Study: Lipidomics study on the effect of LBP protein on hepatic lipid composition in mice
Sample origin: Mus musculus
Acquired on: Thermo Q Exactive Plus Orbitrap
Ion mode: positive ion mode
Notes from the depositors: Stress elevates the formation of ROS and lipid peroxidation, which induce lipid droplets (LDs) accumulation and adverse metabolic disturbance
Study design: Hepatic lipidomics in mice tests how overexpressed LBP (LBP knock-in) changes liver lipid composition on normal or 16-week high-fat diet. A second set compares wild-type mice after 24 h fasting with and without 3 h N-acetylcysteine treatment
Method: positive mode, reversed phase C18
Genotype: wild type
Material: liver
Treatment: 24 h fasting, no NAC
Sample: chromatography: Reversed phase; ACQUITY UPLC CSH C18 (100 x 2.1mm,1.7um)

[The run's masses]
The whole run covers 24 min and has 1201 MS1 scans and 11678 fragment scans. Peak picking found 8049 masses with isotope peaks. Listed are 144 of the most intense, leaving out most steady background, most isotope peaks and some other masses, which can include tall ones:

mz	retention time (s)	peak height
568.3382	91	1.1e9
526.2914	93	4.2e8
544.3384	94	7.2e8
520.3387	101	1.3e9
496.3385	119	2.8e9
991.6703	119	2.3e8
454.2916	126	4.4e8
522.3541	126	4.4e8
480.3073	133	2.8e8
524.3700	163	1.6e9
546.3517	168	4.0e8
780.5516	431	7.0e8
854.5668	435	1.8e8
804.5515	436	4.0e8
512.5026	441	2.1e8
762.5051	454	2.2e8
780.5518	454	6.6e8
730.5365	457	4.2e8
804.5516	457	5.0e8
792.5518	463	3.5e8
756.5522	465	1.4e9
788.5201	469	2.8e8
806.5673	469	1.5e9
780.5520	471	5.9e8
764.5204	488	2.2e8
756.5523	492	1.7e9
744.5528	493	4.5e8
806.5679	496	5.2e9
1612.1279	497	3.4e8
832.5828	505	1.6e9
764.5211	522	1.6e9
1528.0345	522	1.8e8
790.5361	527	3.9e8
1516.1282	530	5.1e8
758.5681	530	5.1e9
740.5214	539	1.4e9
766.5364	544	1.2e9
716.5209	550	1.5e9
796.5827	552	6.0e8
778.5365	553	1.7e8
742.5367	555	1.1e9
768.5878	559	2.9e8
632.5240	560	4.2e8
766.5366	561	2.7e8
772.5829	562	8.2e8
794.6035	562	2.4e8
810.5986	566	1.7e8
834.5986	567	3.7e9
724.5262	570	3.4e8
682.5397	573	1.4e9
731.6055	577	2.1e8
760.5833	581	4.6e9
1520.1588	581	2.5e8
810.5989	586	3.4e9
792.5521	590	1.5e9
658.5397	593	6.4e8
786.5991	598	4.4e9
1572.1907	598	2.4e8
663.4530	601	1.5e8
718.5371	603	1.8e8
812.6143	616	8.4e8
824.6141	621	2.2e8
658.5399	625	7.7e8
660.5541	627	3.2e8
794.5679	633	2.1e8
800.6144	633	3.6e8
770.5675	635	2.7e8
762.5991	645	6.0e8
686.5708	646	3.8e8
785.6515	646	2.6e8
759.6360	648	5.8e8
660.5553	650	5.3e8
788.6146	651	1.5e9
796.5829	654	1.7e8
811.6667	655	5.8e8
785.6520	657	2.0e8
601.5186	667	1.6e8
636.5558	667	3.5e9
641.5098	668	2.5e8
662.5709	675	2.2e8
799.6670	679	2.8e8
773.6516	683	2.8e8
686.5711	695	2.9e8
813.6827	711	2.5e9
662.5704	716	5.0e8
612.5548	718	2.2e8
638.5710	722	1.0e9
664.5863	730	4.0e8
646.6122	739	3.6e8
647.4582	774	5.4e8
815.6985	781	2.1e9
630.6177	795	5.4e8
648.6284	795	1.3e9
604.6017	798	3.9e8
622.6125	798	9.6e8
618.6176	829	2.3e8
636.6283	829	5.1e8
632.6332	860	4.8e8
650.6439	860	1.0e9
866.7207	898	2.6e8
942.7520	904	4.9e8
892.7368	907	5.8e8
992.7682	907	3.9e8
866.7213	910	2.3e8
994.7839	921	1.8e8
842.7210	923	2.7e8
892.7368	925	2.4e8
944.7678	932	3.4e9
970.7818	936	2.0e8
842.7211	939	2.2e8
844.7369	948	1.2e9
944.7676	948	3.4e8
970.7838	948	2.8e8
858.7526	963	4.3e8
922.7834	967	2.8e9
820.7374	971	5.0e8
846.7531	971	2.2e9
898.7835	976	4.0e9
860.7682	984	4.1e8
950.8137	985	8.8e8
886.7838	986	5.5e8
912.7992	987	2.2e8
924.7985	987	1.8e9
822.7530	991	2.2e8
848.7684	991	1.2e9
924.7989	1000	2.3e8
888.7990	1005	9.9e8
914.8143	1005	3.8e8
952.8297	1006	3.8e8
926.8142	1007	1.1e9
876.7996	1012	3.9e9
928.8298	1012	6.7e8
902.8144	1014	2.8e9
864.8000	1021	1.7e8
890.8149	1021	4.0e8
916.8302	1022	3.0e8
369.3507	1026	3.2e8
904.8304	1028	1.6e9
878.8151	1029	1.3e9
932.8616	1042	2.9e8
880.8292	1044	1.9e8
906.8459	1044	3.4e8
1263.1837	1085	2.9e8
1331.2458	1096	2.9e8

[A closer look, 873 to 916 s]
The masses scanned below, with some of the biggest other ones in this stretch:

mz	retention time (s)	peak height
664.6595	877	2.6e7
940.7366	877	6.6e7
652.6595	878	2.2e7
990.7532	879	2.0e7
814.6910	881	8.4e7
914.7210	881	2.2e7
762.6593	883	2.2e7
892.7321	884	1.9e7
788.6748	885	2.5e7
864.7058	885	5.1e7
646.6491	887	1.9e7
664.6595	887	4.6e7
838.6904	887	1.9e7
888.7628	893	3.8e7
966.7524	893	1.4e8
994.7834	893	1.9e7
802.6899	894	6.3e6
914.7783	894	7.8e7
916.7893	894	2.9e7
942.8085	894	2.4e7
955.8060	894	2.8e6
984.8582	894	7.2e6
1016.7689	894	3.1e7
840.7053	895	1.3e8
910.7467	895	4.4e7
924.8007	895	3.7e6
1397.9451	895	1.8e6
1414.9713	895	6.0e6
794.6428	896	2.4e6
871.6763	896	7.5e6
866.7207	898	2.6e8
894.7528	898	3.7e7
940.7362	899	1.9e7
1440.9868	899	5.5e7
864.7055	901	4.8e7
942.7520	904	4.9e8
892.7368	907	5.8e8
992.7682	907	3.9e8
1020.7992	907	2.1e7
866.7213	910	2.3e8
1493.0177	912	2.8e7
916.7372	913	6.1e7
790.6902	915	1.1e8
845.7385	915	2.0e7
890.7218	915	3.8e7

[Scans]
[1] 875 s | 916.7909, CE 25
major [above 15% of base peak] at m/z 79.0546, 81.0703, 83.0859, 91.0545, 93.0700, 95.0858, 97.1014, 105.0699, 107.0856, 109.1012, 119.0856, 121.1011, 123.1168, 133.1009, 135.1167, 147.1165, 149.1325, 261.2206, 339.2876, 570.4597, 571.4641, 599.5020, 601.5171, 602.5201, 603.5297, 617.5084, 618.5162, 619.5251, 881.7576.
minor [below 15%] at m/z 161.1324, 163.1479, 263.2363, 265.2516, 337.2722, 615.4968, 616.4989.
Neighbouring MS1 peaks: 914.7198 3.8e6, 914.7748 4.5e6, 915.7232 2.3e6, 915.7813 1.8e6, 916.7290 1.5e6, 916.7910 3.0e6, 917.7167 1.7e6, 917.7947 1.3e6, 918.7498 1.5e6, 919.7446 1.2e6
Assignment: Tentative composition C57H106NO7+.
Peaks: 79.0546 = C6H7+; 81.0703 = C6H9+; 83.0859 = C6H11+; 91.0545 = C7H7+; 93.0700 = C7H9+; 95.0858 = C7H11+; 97.1014 = C7H13+; 105.0699 = C8H9+; 107.0856 = C8H11+; 109.1012 = C8H13+; 119.0856 = C9H11+; 121.1011 = C9H13+; 123.1168 = C9H15+; 133.1009 = C10H13+; 135.1167 = C10H15+; 147.1165 = C11H15+; 149.1325 = C11H17+; 161.1324 = C12H17+; 163.1479 = C12H19+; 261.2206 = C18H29O+; 263.2363 = C18H31O+; 599.5020 = C39H67O4+; 615.4968 = C39H67O5+; 881.7576 = C57H101O6+ (H2O + NH3 lost)

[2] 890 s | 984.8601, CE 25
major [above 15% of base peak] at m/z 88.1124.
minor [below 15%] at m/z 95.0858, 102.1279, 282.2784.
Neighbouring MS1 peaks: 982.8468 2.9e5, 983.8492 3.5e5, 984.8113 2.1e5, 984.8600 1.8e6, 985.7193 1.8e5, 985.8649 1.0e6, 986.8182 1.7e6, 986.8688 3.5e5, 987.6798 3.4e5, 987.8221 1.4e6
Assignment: By mass alone: 102.1279 C6H16N+, 88.1124 C5H14N+.

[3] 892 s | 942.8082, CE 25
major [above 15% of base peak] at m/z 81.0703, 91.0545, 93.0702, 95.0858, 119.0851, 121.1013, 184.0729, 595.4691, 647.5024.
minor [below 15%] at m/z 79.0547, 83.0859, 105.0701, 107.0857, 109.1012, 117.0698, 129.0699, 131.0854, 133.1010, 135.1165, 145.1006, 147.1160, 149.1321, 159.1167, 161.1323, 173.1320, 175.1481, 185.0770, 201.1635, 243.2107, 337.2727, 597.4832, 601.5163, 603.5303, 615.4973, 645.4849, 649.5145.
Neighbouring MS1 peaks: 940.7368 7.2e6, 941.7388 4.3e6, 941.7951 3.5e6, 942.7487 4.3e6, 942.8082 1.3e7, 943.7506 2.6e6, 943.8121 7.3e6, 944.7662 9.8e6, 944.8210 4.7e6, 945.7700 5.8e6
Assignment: By mass alone: 173.1320 C13H17+, 161.1323 C12H17+, 159.1167 C12H15+, 149.1321 C11H17+, 135.1165 C10H15+, 133.1010 C10H13+, 131.0854 C10H11+, 129.0699 C10H9+, 121.1013 C9H13+, 119.0851 C9H11+, 117.0698 C9H9+, 109.1012 C8H13+, 107.0857 C8H11+, 105.0701 C8H9+, 95.0858 C7H11+, 93.0702 C7H9+, 91.0545 C7H7+, 83.0859 C6H11+, 81.0703 C6H9+, 79.0547 C6H7+.

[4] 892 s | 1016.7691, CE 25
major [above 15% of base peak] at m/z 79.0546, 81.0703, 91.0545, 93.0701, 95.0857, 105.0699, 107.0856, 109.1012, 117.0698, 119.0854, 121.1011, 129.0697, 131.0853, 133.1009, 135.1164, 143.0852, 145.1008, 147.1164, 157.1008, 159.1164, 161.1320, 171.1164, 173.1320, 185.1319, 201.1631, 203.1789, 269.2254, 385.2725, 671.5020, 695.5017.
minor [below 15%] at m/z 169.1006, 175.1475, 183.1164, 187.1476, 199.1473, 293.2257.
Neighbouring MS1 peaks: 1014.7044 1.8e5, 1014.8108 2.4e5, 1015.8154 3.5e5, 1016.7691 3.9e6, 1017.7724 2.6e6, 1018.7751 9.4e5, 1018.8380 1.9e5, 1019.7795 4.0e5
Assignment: Composition C65H103NNaO6+; not identified further. Another ion of the same compound would help confirm this. Confidence 0.91.
Peaks: 79.0546 = C6H7+; 81.0703 = C6H9+; 91.0545 = C7H7+; 93.0701 = C7H9+; 95.0857 = C7H11+; 105.0699 = C8H9+; 107.0856 = C8H11+; 109.1012 = C8H13+; 117.0698 = C9H9+; 119.0854 = C9H11+; 121.1011 = C9H13+; 129.0697 = C10H9+; 131.0853 = C10H11+; 133.1009 = C10H13+; 135.1164 = C10H15+; 143.0852 = C11H11+; 145.1008 = C11H13+; 147.1164 = C11H15+; 157.1008 = C12H13+; 159.1164 = C12H15+; 161.1320 = C12H17+; 169.1006 = C13H13+; 171.1164 = C13H15+; 173.1320 = C13H17+; 175.1475 = C13H19+; 183.1164 = C14H15+; 185.1319 = C14H17+; 187.1476 = C14H19+; 203.1789 = C15H23+; 385.2725 = C23H38NaO3+

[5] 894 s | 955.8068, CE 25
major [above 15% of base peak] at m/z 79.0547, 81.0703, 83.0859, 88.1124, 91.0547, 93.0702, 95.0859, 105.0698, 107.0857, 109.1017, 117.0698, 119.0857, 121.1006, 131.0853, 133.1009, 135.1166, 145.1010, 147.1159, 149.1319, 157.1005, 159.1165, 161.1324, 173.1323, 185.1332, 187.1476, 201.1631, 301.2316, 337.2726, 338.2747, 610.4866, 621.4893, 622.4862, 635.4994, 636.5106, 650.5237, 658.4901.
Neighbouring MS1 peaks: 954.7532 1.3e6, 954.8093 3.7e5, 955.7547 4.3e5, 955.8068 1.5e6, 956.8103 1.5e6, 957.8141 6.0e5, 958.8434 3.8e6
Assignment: By mass alone: 173.1323 C13H17+, 161.1324 C12H17+, 159.1165 C12H15+, 145.1010 C11H13+, 135.1166 C10H15+, 133.1009 C10H13+, 131.0853 C10H11+, 119.0857 C9H11+, 117.0698 C9H9+, 109.1017 C8H13+, 107.0857 C8H11+, 105.0698 C8H9+, 95.0859 C7H11+, 93.0702 C7H9+, 91.0547 C7H7+, 88.1124 C5H14N+, 83.0859 C6H11+, 81.0703 C6H9+, 79.0547 C6H7+.

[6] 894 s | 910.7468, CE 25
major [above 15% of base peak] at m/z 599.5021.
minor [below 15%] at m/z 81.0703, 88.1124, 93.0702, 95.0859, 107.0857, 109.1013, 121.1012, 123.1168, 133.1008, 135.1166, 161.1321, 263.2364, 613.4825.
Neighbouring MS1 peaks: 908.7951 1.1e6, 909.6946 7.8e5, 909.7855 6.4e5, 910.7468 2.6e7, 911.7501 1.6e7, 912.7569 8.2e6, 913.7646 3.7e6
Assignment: Composition C55H101NNaO7+; not identified further. Another ion of the same compound would help confirm this. Confidence 0.91.
Peaks: 81.0703 = C6H9+; 88.1124 = C5H14N+; 95.0859 = C7H11+; 109.1013 = C8H13+; 263.2364 = C18H31O+

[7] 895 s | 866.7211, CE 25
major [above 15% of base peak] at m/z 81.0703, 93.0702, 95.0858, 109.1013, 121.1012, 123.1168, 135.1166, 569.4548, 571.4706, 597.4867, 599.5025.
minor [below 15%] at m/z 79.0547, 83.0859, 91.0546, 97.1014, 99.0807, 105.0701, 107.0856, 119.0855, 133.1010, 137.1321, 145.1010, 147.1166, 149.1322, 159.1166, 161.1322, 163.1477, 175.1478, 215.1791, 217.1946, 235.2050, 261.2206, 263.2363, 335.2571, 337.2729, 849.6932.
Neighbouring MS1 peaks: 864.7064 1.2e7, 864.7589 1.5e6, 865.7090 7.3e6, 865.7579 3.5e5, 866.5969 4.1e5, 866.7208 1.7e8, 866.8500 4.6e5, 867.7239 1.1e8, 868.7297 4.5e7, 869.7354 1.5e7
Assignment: triacylglycerol; TG 52:7; C55H92O6; [M+NH4]+.
Peaks: 79.0547 = C6H7+; 81.0703 = C6H9+; 83.0859 = C6H11+; 91.0546 = C7H7+; 93.0702 = C7H9+; 95.0858 = C7H11+; 97.1014 = C7H13+; 99.0807 = C6H11O+; 105.0701 = C8H9+; 107.0856 = C8H11+; 109.1013 = C8H13+; 119.0855 = C9H11+; 121.1012 = C9H13+; 123.1168 = C9H15+; 133.1010 = C10H13+; 135.1166 = C10H15+; 137.1321 = C10H17+; 145.1010 = C11H13+; 147.1166 = C11H15+; 149.1322 = C11H17+; 159.1166 = C12H15+; 161.1322 = C12H17+; 163.1477 = C12H19+; 175.1478 = C13H19+; 215.1791 = C16H23+; 217.1946 = C16H25+; 235.2050 = C16H27O+; 261.2206 = C18H29O+; 263.2363 = C18H31O+; 335.2571 = C21H35O3+; 337.2729 = C21H37O3+; 569.4548 = C37H61O4+; 571.4706 = C37H63O4+; 597.4867 = C39H65O4+; 599.5025 = C39H67O4+

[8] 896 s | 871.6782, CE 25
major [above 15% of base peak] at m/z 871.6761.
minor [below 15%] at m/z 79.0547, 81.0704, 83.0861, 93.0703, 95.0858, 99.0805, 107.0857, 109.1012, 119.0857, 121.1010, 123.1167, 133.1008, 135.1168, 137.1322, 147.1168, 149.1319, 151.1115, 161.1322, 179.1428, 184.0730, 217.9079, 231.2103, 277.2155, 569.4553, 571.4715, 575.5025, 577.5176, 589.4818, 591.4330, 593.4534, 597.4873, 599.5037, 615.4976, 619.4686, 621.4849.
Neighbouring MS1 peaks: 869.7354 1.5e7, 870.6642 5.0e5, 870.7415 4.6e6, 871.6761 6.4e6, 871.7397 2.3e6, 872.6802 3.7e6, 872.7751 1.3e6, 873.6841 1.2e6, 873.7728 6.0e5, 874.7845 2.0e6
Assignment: Elutes with scan 7, and together they fit one molecule, C55H92O6, as [M+NH4]+ there and [M+Na]+ here. From this scan alone: By mass alone: 161.1322 C12H17+, 147.1168 C11H15+, 137.1322 C10H17+, 135.1168 C10H15+, 133.1008 C10H13+, 123.1167 C9H15+, 121.1010 C9H13+, 119.0857 C9H11+, 109.1012 C8H13+, 107.0857 C8H11+, 99.0805 C6H11O+, 95.0858 C7H11+, 93.0703 C7H9+, 83.0861 C6H11+, 81.0704 C6H9+, 79.0547 C6H7+.

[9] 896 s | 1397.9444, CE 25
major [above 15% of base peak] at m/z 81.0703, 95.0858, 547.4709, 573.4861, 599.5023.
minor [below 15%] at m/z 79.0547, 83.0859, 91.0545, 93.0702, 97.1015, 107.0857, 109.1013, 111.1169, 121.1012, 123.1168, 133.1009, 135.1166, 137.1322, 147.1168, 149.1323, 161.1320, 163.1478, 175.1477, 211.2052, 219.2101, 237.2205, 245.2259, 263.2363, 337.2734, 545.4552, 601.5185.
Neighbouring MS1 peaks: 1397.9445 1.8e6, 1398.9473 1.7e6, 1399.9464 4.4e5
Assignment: Composition C77H139O17P2+; not identified further. Much of the strong signal is not assigned to this ion.

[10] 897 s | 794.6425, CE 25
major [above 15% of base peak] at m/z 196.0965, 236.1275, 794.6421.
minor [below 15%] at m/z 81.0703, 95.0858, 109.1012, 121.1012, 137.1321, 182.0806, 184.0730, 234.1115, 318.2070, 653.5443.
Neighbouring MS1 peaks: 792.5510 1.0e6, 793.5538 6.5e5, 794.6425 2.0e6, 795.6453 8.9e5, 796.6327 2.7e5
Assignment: By mass alone: 95.0858 C7H11+, 81.0703 C6H9+.

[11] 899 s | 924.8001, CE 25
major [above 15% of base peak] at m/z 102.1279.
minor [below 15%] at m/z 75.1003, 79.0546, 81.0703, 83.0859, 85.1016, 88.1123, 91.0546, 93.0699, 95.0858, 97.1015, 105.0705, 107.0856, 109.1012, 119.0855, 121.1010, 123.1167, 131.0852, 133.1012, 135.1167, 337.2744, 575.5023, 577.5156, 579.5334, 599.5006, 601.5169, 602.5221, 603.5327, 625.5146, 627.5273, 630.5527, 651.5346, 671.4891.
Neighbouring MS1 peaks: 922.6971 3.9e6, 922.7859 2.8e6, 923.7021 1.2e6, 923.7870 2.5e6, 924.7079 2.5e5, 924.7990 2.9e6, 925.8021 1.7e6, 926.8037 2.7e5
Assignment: Composition C59H106NO6+; not identified further. Confidence 0.97. Class: Glycerolipids.
Peaks: 81.0703 = C6H9+; 95.0858 = C7H11+; 121.1010 = C9H13+; 651.5346 = C43H71O4+

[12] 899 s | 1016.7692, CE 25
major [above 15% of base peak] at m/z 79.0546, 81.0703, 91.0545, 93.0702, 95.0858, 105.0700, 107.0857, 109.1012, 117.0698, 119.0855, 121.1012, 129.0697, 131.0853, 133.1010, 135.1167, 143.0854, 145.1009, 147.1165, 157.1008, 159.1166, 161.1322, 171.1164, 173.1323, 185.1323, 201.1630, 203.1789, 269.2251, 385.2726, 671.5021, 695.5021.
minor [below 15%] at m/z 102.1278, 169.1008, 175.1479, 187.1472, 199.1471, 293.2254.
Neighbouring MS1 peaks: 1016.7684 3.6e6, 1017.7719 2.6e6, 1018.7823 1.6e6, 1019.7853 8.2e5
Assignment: Tentative composition C65H103NNaO6+. Another ion of the same compound would help confirm this. Confidence 0.77.
Peaks: 79.0546 = C6H7+; 81.0703 = C6H9+; 91.0545 = C7H7+; 93.0702 = C7H9+; 95.0858 = C7H11+; 102.1278 = C6H16N+; 105.0700 = C8H9+; 107.0857 = C8H11+; 109.1012 = C8H13+; 117.0698 = C9H9+; 119.0855 = C9H11+; 121.1012 = C9H13+; 129.0697 = C10H9+; 131.0853 = C10H11+; 133.1010 = C10H13+; 135.1167 = C10H15+; 143.0854 = C11H11+; 145.1009 = C11H13+; 147.1165 = C11H15+; 157.1008 = C12H13+; 159.1166 = C12H15+; 161.1322 = C12H17+; 169.1008 = C13H13+; 171.1164 = C13H15+; 173.1323 = C13H17+; 175.1479 = C13H19+; 185.1323 = C14H17+; 203.1789 = C15H23+

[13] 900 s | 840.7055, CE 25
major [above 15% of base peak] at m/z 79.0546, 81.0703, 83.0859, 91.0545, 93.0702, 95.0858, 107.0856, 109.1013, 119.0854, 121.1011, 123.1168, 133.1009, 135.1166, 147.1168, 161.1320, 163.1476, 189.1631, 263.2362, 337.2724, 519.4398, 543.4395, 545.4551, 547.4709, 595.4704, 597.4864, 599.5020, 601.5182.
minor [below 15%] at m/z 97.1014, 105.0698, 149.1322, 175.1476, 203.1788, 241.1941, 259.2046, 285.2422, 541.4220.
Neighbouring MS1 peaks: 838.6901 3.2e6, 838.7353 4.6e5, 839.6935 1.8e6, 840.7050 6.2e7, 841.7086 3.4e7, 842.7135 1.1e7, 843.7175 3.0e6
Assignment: Lipid: TG 50:6 (C53H90O6, [M+NH4]+).
Peaks: 79.0546 = C6H7+; 81.0703 = C6H9+; 83.0859 = C6H11+; 91.0545 = C7H7+; 93.0702 = C7H9+; 95.0858 = C7H11+; 97.1014 = C7H13+; 105.0698 = C8H9+; 107.0856 = C8H11+; 109.1013 = C8H13+; 119.0854 = C9H11+; 121.1011 = C9H13+; 123.1168 = C9H15+; 133.1009 = C10H13+; 135.1166 = C10H15+; 147.1168 = C11H15+; 149.1322 = C11H17+; 161.1320 = C12H17+; 163.1476 = C12H19+; 175.1476 = C13H19+; 263.2362 = C18H31O+; 285.2422 = C17H33O3+; 519.4398 = C33H59O4+; 543.4395 = C35H59O4+; 545.4551 = C35H61O4+; 547.4709 = C35H63O4+; 595.4704 = C39H63O4+; 597.4864 = C39H65O4+; 599.5020 = C39H67O4+; 601.5182 = C39H69O4+

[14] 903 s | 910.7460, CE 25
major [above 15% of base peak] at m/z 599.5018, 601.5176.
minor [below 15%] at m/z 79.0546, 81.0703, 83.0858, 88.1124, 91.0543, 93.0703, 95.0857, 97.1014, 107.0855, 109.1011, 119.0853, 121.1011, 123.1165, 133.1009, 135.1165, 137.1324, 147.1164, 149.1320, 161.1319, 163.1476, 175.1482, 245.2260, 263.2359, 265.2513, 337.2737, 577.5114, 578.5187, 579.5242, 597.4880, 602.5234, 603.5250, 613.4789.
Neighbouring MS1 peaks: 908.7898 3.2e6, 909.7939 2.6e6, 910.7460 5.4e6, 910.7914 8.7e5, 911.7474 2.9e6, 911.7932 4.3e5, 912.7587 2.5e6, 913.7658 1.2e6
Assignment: Tentative composition C55H101NNaO7+. Another ion of the same compound would help confirm this. Confidence 0.90.
Peaks: 81.0703 = C6H9+; 83.0858 = C6H11+; 88.1124 = C5H14N+; 93.0703 = C7H9+; 95.0857 = C7H11+; 107.0855 = C8H11+; 109.1011 = C8H13+; 121.1011 = C9H13+; 123.1165 = C9H15+; 133.1009 = C10H13+; 135.1165 = C10H15+; 149.1320 = C11H17+; 263.2359 = C16H32NaO+

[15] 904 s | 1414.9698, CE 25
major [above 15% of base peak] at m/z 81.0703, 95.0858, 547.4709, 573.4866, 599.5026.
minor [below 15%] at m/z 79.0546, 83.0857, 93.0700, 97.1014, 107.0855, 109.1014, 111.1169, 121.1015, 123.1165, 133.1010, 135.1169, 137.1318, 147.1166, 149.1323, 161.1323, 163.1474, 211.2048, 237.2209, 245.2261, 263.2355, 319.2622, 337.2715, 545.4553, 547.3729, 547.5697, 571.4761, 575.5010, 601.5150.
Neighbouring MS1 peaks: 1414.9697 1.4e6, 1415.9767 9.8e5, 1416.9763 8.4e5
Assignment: Tentative composition C77H142NO17P2+. Much of the strong signal is not assigned to this ion.

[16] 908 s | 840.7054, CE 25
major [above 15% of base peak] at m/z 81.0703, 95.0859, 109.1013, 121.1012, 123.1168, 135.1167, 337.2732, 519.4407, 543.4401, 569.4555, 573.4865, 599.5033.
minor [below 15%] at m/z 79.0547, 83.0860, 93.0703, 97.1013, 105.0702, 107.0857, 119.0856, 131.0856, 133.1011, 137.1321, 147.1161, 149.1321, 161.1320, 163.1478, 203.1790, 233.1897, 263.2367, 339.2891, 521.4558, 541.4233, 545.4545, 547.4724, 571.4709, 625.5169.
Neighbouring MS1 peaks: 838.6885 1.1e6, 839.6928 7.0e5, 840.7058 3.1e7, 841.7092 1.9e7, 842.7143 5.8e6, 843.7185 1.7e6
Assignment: Level 3: TG 50:6 | C53H90O6 | [M+NH4]+.
Peaks: 79.0547 = C6H7+; 81.0703 = C6H9+; 83.0860 = C6H11+; 93.0703 = C7H9+; 95.0859 = C7H11+; 97.1013 = C7H13+; 105.0702 = C8H9+; 107.0857 = C8H11+; 109.1013 = C8H13+; 119.0856 = C9H11+; 121.1012 = C9H13+; 123.1168 = C9H15+; 131.0856 = C10H11+; 133.1011 = C10H13+; 135.1167 = C10H15+; 137.1321 = C10H17+; 147.1161 = C11H15+; 149.1321 = C11H17+; 161.1320 = C12H17+; 163.1478 = C12H19+; 203.1790 = C15H23+; 233.1897 = C16H25O+; 263.2367 = C18H31O+; 337.2732 = C21H37O3+; 339.2891 = C21H39O3+; 519.4407 = C33H59O4+; 521.4558 = C33H61O4+; 543.4401 = C35H59O4+; 547.4724 = C35H63O4+; 569.4555 = C37H61O4+; 571.4709 = C37H63O4+; 573.4865 = C37H65O4+; 599.5033 = C39H67O4+

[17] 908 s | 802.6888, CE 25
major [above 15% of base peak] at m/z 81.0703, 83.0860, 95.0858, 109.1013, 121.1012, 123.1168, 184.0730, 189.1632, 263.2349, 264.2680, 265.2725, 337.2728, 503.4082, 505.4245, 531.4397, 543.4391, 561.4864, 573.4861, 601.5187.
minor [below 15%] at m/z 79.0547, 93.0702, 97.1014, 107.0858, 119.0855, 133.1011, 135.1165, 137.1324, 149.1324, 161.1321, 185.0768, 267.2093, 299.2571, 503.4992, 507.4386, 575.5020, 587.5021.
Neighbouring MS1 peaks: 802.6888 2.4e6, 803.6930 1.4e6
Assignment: The ion is best explained as C50H92NO6+.
Peaks: 79.0547 = C6H7+; 81.0703 = C6H9+; 83.0860 = C6H11+; 93.0702 = C7H9+; 95.0858 = C7H11+; 97.1014 = C7H13+; 107.0858 = C8H11+; 109.1013 = C8H13+; 119.0855 = C9H11+; 121.1012 = C9H13+; 123.1168 = C9H15+; 133.1011 = C10H13+; 135.1165 = C10H15+; 137.1324 = C10H17+; 149.1324 = C11H17+; 161.1321 = C12H17+; 189.1632 = C14H21+; 264.2680 = C18H34N+; 337.2728 = C21H37O3+; 503.4082 = C32H55O4+; 505.4245 = C32H57O4+; 531.4397 = C34H59O4+; 561.4864 = C36H65O4+; 573.4861 = C37H65O4+; 575.5020 = C37H67O4+; 587.5021 = C38H67O4+; 601.5187 = C39H69O4+

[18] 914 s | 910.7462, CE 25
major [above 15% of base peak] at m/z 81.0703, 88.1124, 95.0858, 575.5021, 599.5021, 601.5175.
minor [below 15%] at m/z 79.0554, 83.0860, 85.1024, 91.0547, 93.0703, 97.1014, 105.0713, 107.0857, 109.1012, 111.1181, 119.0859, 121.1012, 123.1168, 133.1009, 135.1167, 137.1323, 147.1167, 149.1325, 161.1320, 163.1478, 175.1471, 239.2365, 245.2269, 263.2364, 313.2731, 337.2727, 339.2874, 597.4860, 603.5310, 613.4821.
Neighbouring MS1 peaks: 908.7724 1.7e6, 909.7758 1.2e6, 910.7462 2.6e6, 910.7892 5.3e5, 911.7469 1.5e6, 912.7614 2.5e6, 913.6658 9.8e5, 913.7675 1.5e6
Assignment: Composition C55H101NNaO7+; not identified further. Another ion of the same compound would help confirm this. Confidence 0.92.
Peaks: 81.0703 = C6H9+; 83.0860 = C6H11+; 88.1124 = C5H14N+; 93.0703 = C7H9+; 95.0858 = C7H11+; 97.1014 = C7H13+; 107.0857 = C8H11+; 109.1012 = C8H13+; 121.1012 = C9H13+; 123.1168 = C9H15+; 133.1009 = C10H13+; 135.1167 = C10H15+; 137.1323 = C10H17+; 147.1167 = C11H15+; 239.2365 = C16H31O+; 263.2364 = C18H31O+; 313.2731 = C19H37O3+; 337.2727 = C19H38NaO3+; 597.4860 = C37H66NaO4+

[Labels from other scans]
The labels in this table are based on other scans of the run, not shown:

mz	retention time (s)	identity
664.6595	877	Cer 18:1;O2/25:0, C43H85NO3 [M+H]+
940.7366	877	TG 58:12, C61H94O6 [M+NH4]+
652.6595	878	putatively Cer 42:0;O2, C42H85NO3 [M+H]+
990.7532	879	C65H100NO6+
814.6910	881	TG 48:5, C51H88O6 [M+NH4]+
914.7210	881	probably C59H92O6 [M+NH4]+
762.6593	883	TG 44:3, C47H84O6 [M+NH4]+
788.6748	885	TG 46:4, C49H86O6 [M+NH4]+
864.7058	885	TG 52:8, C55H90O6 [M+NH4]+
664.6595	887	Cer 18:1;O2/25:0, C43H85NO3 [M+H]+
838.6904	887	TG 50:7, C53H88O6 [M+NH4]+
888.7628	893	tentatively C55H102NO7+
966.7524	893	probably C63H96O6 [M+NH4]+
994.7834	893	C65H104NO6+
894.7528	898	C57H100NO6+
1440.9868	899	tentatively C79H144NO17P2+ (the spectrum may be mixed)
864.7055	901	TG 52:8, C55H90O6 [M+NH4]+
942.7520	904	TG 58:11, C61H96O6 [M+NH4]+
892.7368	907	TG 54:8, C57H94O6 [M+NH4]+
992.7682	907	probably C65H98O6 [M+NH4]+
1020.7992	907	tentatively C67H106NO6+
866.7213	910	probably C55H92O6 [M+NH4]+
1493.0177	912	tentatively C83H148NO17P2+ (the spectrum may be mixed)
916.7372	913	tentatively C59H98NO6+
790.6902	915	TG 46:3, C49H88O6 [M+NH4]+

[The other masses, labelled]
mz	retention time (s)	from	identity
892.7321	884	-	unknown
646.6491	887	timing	probably [M+H-H2O]+ of the molecule that gives 664.6595 (Cer 18:1;O2/25:0)
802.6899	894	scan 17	C50H92NO6+
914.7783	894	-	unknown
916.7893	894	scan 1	tentatively C57H106NO7+
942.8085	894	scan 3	unknown
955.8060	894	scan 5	unknown
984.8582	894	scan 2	unknown
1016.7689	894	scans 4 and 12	probably C65H103NNaO6+
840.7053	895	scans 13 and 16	TG 50:6, C53H90O6 [M+NH4]+
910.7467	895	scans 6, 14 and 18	probably C55H101NNaO7+
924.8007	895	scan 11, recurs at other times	C59H106NO6+ (perhaps background, or a peak's tail)
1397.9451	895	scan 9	probably C77H139O17P2+ (the spectrum may be mixed)
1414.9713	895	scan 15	tentatively C77H142NO17P2+ (the spectrum may be mixed)
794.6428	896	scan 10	unknown
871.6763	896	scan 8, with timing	probably [M+Na]+ of the molecule that gives 866.7207 (TG 52:7)
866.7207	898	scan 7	TG 52:7, C55H92O6 [M+NH4]+
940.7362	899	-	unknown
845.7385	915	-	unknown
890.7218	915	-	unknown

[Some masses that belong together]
- At 887 s, 2 masses probably come from one molecule, Cer 18:1;O2/25:0 (C43H85NO3): 664.6595 [M+H]+ and 646.6491 [M+H-H2O]+.
- At 898 s, 2 masses probably come from one molecule, TG 52:7 (C55H92O6): 866.7207 [M+NH4]+ and 871.6763 [M+Na]+.